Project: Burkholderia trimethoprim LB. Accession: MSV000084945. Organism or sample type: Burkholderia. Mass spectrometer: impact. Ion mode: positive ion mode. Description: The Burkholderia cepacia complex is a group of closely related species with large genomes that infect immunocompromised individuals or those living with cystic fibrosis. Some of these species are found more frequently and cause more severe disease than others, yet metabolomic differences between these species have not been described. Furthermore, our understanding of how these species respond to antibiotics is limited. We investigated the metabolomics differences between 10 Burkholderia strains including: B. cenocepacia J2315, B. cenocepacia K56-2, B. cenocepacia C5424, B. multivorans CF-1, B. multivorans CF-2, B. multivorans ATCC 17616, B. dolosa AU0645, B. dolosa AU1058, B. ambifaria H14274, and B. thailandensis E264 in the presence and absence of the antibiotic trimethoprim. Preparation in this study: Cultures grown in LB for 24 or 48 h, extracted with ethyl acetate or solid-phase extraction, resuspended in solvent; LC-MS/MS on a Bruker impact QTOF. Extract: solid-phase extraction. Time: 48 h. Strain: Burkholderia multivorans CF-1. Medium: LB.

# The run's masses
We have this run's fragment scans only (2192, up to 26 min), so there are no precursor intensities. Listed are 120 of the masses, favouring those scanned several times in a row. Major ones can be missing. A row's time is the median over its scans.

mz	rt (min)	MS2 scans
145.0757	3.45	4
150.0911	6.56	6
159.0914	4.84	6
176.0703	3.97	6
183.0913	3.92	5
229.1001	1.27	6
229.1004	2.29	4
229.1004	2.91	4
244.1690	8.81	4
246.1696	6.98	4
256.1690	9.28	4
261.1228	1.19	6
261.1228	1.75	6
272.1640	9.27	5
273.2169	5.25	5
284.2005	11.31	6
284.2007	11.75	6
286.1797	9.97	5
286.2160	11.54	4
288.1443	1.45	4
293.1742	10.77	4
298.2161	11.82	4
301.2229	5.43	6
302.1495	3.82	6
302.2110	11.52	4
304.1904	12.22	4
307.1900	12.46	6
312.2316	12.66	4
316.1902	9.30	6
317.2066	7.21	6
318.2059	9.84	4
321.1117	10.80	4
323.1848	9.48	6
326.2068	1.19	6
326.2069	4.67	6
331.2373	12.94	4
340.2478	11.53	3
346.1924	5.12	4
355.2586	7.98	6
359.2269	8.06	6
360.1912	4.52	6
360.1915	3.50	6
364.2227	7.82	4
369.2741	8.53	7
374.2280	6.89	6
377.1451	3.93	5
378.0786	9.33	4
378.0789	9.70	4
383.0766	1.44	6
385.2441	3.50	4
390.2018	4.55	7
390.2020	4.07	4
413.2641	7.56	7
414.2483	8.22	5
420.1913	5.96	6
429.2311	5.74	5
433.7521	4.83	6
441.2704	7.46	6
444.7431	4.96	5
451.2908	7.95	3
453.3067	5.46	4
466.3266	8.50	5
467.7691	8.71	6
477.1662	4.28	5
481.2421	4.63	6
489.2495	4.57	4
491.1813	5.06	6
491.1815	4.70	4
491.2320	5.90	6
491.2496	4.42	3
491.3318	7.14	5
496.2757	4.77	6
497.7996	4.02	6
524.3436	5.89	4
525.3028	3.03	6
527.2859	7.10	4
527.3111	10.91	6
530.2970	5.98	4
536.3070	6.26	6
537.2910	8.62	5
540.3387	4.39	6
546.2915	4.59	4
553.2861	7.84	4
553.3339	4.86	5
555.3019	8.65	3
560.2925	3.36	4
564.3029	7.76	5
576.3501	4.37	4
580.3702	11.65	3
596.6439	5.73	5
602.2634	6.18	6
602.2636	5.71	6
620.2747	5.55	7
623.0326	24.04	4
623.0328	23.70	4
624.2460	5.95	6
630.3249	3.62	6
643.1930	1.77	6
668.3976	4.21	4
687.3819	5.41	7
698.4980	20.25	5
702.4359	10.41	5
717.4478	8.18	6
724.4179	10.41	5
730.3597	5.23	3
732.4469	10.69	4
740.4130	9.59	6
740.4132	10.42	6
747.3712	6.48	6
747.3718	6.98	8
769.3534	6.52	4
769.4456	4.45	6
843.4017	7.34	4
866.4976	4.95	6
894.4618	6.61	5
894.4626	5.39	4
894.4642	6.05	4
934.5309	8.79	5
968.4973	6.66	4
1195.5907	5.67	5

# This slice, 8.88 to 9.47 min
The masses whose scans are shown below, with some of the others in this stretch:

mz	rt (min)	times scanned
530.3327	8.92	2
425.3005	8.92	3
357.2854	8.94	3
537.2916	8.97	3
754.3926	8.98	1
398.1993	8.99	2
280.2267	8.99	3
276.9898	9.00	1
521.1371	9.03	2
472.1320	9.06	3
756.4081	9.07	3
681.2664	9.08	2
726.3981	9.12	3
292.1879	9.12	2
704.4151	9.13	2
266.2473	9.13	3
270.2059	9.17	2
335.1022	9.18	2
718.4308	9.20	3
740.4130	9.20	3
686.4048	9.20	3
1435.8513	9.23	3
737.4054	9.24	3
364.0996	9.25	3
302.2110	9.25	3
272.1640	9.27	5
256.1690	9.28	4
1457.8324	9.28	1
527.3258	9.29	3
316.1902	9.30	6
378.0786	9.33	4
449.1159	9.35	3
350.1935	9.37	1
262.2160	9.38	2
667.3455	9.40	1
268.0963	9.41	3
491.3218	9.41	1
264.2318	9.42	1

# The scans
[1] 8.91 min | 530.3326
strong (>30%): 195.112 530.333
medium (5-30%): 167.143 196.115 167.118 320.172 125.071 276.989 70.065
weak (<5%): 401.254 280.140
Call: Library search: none. No confident formula. Small ions: 167.143 C11H19O+, 167.118 C9H15N2O+, 125.071 C6H9N2O+, 70.065 C4H8N+.

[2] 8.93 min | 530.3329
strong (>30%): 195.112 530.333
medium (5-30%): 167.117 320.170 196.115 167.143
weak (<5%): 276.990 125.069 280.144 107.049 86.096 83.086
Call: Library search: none. No confident formula. Small ions: 167.143 C11H19O+, 167.117 C9H15N2O+.

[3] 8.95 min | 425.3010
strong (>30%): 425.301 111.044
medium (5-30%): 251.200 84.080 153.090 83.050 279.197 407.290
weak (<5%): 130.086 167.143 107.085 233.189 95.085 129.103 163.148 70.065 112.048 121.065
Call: Ion formula probably C23H41N2O5+.
Peak formulas, by exact mass:
425.301 = precursor
407.290 = C23H39N2O4+ (loss of H2O)
251.200 = C16H27O2+
233.189 = C16H25O+
167.143 = C11H19O+
163.148 = C12H19+
153.090 = C9H13O2+
130.086 = C6H12NO2+
129.103 = C6H13N2O+
121.065 = C8H9O+
111.044 = C6H7O2+
107.085 = C8H11+
95.085 = C7H11+
84.080 = C5H10N+
83.050 = C5H7O+
70.065 = C4H8N+

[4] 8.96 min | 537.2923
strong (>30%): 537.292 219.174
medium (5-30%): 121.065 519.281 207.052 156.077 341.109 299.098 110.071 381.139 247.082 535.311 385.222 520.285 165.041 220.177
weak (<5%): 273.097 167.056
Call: Ion C26H41N4O8+, likely [M+H]+ of C26H40N4O8; structure open.
Peak formulas, by exact mass:
537.292 = precursor
519.281 = C26H39N4O7+ (loss of H2O)
381.139 = C16H21N4O7+
341.109 = C13H17N4O7+
299.098 = C11H15N4O6+
273.097 = C12H17O7+
247.082 = C11H11N4O3+
219.174 = C15H23O+
207.052 = C8H7N4O3+
167.056 = C6H7N4O2+
165.041 = C6H5N4O2+
156.077 = C6H10N3O2+
121.065 = C8H9O+
110.071 = C5H8N3+

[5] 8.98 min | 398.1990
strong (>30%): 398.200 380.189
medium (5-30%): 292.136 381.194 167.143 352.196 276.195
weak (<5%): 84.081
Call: Ion C20H32NO5S+, likely [M+H]+ of C20H31NO5S; structure open. A better scan would help confirm this.
Peak formulas, by exact mass:
398.200 = precursor
380.189 = C20H30NO4S+ (loss of H2O)
292.136 = C16H22NO2S+
276.195 = C17H26NO2+
167.143 = C11H19O+
84.081 = C5H10N+

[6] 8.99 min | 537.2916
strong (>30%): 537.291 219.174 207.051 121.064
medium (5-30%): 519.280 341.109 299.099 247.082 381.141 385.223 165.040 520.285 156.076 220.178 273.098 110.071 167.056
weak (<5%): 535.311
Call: Ion C26H41N4O8+, likely [M+H]+ of C26H40N4O8; structure open.
Peak formulas, by exact mass:
537.291 = precursor
519.280 = C26H39N4O7+ (loss of H2O)
385.223 = C21H29N4O3+
381.141 = C16H21N4O7+
341.109 = C13H17N4O7+
299.099 = C11H15N4O6+
273.098 = C13H13N4O3+
247.082 = C11H11N4O3+
219.174 = C15H23O+
207.051 = C8H7N4O3+
167.056 = C6H7N4O2+
165.040 = C6H5N4O2+
156.076 = C6H10N3O2+
121.064 = C8H9O+
110.071 = C5H8N3+

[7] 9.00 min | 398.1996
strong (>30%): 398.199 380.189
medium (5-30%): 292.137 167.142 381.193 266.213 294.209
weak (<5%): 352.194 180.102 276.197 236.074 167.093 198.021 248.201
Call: Ion C20H32NO5S+, likely [M+H]+ of C20H31NO5S; structure open.
Peak formulas, by exact mass:
398.199 = precursor
380.189 = C20H30NO4S+ (loss of H2O)
352.194 = C19H30NO3S+ (loss of CH2O2)
292.137 = C16H22NO2S+
248.201 = C16H26NO+
236.074 = C12H14NO2S+
198.021 = C8H8NO3S+
180.102 = C10H14NO2+
167.142 = C11H19O+

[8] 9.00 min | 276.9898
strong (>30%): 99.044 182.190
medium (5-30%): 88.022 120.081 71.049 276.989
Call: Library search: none. No confident formula. Small ions: 71.049 C4H7O+.

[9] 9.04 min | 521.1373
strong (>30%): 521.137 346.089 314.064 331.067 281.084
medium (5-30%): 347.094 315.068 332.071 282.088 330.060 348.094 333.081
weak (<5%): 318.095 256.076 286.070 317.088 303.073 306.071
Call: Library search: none. Ranked ion formulas (unconfirmed): C27H25N2O7S+ 0.34.

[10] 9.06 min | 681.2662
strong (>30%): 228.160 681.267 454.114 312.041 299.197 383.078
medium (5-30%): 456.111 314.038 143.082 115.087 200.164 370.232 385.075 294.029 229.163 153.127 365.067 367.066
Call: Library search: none. No confident formula. Small ions: 153.127 C10H17O+, 143.082 C6H11N2O2+, 115.087 C5H11N2O+.

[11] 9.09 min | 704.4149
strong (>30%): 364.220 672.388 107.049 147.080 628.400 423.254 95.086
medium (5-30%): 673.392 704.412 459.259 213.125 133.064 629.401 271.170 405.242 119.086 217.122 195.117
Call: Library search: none. No confident formula. Neutral losses: CH4O to 672.388. Small ions: 133.064 C9H9O+, 119.086 C9H11+, 107.049 C7H7O+, 95.086 C7H11+.

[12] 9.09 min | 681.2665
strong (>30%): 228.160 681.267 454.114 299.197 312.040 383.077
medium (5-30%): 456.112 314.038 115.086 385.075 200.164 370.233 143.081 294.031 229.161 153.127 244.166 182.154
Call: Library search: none. No confident formula. Small ions: 143.081 C6H11N2O2+, 115.086 C5H11N2O+.

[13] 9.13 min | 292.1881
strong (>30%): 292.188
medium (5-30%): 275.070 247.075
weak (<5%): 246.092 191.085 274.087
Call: Ion formula C15H27NNaO3+; adduct and structure open. This ion alone may not settle the call.

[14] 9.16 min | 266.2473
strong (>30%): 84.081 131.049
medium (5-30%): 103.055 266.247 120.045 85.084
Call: Ion formula C17H32NO+; adduct and structure open. A better scan would help confirm this.
Peak formulas, by exact mass:
266.247 = precursor
103.055 = C8H7+
84.081 = C5H10N+

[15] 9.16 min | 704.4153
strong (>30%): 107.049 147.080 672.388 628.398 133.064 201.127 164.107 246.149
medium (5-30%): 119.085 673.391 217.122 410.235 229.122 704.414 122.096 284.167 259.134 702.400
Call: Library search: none. No confident formula. Neutral losses: CH4O to 672.388. Small ions: 164.107 C10H14NO+, 122.096 C8H12N+, 119.085 C9H11+, 107.049 C7H7O+.

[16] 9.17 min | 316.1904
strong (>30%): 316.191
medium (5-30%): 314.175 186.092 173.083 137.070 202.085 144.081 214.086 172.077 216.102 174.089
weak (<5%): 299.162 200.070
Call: Ion C19H26NO3+, likely [M+H]+ of C19H25NO3; structure open. Class: Quinolines and derivatives.
Peak formulas, by exact mass:
316.191 = precursor
216.102 = C13H14NO2+
214.086 = C13H12NO2+
202.085 = C12H12NO2+
200.070 = C12H10NO2+
186.092 = C12H12NO+
173.083 = C11H11NO+•
144.081 = C10H10N+

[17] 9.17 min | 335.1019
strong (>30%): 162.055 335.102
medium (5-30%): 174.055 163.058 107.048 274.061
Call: [M+H]+ of C19H14N2O4; best candidate, uncertain: O=c1[nH]c2ccccc2c(O)c1Cc1c(O)c2ccccc2[nH]c1=O.
Chance of each structure for C19H14N2O4 [M+H]+:
O=c1[nH]c2ccccc2c(O)c1Cc1c(O)c2ccccc2[nH]c1=O: 56%
not listed: 44%
Peak formulas, by exact mass:
335.102 = precursor
174.055 = C10H8NO2+
162.055 = C9H8NO2+

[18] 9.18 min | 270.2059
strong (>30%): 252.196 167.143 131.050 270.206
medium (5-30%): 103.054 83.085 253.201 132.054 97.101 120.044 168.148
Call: Ion C15H28NO3+, likely [M+H]+ of C15H27NO3; structure open.
Peak formulas, by exact mass:
270.206 = precursor
252.196 = C15H26NO2+ (loss of H2O)
167.143 = C11H19O+
131.050 = C9H7O+
120.044 = C7H6NO+
103.054 = C8H7+
97.101 = C7H13+
83.085 = C6H11+

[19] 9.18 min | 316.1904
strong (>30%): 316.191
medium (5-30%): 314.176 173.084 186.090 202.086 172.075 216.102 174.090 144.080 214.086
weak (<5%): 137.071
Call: Ion C19H26NO3+, likely [M+H]+ of C19H25NO3; structure open. Class: Quinolines and derivatives.
Peak formulas, by exact mass:
316.191 = precursor
216.102 = C13H14NO2+
214.086 = C13H12NO2+
202.086 = C12H12NO2+
186.090 = C12H12NO+
173.084 = C11H11NO+•
172.075 = C11H10NO+
144.080 = C10H10N+

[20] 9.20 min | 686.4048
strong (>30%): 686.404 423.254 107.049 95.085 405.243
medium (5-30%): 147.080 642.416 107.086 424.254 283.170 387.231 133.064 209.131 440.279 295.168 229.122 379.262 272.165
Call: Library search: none. No confident formula. Neutral losses: CO2 to 642.416. Small ions: 107.086 C8H11+, 107.049 C7H7O+, 95.085 C7H11+.

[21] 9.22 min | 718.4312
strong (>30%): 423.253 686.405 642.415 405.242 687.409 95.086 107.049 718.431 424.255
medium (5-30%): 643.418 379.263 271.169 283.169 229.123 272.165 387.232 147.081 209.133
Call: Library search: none. Ranked ion formulas (unconfirmed): C43H60NO8+ 0.38. Neutral losses: CH4O to 686.405. Small ions: 107.049 C7H7O+, 95.086 C7H11+.

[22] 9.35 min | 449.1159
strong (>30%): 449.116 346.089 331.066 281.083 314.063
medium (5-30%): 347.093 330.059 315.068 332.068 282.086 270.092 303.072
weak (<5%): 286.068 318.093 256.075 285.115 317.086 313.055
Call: Ion formula probably C24H21N2O5S+.
Peak formulas, by exact mass:
449.116 = precursor
346.089 = C21H16NO2S+
331.066 = C20H13NO2S+•
330.059 = C20H12NO2S+
314.063 = C20H12NOS+
286.068 = C19H12NS+
256.075 = C18H10NO+

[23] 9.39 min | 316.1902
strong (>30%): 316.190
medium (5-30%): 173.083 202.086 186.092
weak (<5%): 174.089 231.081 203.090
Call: Ion C19H26NO3+, likely [M+H]+ of C19H25NO3; structure open. Class: Quinolines and derivatives.
Peak formulas, by exact mass:
316.190 = precursor
202.086 = C12H12NO2+
186.092 = C12H12NO+
173.083 = C11H11NO+•

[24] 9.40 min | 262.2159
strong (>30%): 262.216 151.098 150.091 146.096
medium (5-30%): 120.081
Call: Ion C17H28NO+, likely [M+H]+ of C17H27NO; structure open.
Chance of each structure for C17H27NO [M+H]+:
2-[4-(4-butylpiperidin-1-yl)phenyl]ethanol, CCCCC1CCN(c2ccc(CCO)cc2)CC1: 13%
6-(3,7-dimethyloct-6-enyl)-2,3-dimethyl-1H-pyridin-4-one, CC(C)=CCCC(C)CCc1cc(=O)c(C)c(C)[nH]1: 3%
not listed: 84%
Peak formulas, by exact mass:
262.216 = precursor
151.098 = C9H13NO+•
150.091 = C9H12NO+
146.096 = C10H12N+
120.081 = C8H10N+

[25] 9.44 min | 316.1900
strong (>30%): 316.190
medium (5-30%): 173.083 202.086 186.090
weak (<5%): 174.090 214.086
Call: Ion C19H26NO3+, likely [M+H]+ of C19H25NO3; structure open. Class: Quinolines and derivatives.
Peak formulas, by exact mass:
316.190 = precursor
214.086 = C13H12NO2+
202.086 = C12H12NO2+
186.090 = C12H12NO+
173.083 = C11H11NO+•

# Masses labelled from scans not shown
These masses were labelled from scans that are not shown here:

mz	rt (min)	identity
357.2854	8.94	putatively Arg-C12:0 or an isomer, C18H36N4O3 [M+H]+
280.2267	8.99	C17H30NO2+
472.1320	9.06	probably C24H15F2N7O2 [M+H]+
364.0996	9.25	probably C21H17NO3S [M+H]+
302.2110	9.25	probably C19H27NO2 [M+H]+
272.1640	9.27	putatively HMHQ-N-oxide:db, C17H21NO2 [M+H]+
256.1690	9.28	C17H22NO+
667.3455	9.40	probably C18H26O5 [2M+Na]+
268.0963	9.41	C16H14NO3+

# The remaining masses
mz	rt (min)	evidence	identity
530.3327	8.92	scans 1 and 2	not assigned
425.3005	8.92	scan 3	tentatively C23H41N2O5+
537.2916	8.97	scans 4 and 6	probably C26H40N4O8 [M+H]+
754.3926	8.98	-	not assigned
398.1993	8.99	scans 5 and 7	probably C20H31NO5S [M+H]+
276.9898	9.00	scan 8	not assigned
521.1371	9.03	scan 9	not assigned
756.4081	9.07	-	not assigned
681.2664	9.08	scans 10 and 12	not assigned
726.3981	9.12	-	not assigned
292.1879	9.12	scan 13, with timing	probably [M+Na]+ of the molecule that gives 270.2059 (C15H27NO3)
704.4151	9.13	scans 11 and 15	not assigned
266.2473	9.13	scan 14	probably C17H32NO+
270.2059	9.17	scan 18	probably C15H27NO3 [M+H]+
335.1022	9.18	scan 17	tentatively O=c1[nH]c2ccccc2c(O)c1Cc1c(O)c2ccccc2[nH]c1=O, C19H14N2O4 [M+H]+
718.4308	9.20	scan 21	not assigned
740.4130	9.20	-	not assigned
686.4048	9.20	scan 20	not assigned
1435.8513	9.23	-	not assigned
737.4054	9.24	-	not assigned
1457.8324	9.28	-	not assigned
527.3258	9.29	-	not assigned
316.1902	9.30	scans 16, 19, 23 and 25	probably C19H25NO3 [M+H]+
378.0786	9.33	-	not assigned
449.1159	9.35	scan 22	tentatively C24H21N2O5S+
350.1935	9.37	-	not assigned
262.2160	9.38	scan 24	probably C17H27NO [M+H]+
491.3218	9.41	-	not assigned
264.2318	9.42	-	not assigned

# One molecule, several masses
- At 9.17 min, 2 masses probably come from one molecule, C15H27NO3: 270.2059 [M+H]+ and 292.1879 [M+Na]+.